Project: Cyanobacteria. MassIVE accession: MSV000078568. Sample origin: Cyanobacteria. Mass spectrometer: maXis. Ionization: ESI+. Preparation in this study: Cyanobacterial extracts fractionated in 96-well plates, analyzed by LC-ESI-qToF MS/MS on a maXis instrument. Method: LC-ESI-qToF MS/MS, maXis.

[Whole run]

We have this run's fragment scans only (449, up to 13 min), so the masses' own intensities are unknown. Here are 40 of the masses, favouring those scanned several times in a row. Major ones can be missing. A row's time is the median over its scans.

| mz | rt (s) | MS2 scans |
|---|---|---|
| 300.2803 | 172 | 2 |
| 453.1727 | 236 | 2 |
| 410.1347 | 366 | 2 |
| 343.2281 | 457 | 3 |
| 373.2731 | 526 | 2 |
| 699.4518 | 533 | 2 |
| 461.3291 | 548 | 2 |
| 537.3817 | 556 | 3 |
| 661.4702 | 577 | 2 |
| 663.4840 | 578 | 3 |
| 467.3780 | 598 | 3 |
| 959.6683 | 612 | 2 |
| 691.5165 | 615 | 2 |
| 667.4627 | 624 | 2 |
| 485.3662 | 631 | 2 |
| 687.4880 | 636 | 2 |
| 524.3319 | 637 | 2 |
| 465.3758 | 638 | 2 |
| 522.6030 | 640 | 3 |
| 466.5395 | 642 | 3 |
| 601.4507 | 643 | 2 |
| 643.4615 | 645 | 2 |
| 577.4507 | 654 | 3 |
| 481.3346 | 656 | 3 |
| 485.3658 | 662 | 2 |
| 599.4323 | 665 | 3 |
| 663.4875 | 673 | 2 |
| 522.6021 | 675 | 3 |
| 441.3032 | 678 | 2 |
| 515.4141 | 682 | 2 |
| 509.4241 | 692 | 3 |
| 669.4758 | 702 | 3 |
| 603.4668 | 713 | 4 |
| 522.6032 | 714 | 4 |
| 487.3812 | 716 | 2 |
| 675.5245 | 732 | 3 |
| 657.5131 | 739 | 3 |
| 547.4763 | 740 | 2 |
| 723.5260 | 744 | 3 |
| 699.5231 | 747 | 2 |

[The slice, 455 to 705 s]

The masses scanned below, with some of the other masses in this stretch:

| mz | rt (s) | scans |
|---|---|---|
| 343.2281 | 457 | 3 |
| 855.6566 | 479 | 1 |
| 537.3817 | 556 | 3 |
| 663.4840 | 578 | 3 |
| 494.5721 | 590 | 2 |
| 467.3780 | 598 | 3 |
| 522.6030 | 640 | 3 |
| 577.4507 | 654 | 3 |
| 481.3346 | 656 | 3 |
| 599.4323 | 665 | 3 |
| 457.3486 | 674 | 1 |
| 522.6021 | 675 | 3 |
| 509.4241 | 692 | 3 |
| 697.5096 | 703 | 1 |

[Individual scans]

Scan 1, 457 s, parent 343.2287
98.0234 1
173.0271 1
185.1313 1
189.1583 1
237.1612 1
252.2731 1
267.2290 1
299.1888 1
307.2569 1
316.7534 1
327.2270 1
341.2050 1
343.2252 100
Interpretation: Ion formula probably C22H31O3+. This scan alone may not settle the call.

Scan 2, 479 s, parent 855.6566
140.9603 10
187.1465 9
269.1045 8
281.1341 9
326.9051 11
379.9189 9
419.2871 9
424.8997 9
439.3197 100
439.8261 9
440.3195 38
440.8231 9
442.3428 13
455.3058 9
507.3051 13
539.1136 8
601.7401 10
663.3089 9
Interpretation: Ion formula probably C54H88NaO6+. This scan alone may not settle the call.
Peaks:
  269.1045 C13H17O6+
  419.2871 C27H40NaO2+

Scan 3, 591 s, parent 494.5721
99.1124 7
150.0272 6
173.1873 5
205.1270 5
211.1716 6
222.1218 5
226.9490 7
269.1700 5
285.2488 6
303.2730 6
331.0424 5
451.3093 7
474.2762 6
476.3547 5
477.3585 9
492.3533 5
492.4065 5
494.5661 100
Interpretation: Ion formula probably C34H72N+. This scan alone may not settle the call.

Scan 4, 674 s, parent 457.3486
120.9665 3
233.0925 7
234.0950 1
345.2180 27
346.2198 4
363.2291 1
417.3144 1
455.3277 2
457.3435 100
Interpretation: [M+Na]+ of C24H51O4P, probably Tris(2-ethylhexyl)phosphate, CCCCC(CC)COP(=O)(OCC(CC)CCCC)OCC(CC)CCCC. Likely class: Organic phosphoric acids and derivatives.
Candidates for C24H51O4P [M+Na]+, with the chance of each:
  Tris(2-ethylhexyl)phosphate, CCCCC(CC)COP(=O)(OCC(CC)CCCC)OCC(CC)CCCC 0.81
  trioctyl phosphate, CCCCCCCCOP(=O)(OCCCCCCCC)OCCCCCCCC 0.05
  something else 0.14
Peaks:
  345.2180 C16H35NaO4P+
  457.3435 C24H51NaO4P+ precursor

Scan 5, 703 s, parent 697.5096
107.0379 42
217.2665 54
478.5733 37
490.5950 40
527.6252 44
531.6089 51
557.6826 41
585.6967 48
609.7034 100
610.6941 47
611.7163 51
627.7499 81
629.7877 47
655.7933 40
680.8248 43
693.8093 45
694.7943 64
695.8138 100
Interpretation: Ion formula probably C42H70N2O4P+. Another ion of the same compound would help confirm this. Some main peaks are unassigned, so the spectrum may be mixed.

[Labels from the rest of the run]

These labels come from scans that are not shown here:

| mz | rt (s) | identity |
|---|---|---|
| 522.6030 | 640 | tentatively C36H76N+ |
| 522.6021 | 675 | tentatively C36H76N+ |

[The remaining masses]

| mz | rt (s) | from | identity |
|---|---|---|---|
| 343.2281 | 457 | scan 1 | tentatively C22H31O3+ |
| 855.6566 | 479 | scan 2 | tentatively C54H88NaO6+ |
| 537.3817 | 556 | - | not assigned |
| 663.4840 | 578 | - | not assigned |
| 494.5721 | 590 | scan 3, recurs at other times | tentatively C34H72N+ (perhaps background, or a peak's tail) |
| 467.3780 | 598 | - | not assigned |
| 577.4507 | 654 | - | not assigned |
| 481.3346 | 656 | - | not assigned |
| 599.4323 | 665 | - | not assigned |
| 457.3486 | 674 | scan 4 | likely Tris(2-ethylhexyl)phosphate, C24H51O4P [M+Na]+, usually a lab contaminant |
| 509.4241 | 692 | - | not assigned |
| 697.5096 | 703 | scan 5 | tentatively C42H70N2O4P+ (the spectrum may be mixed) |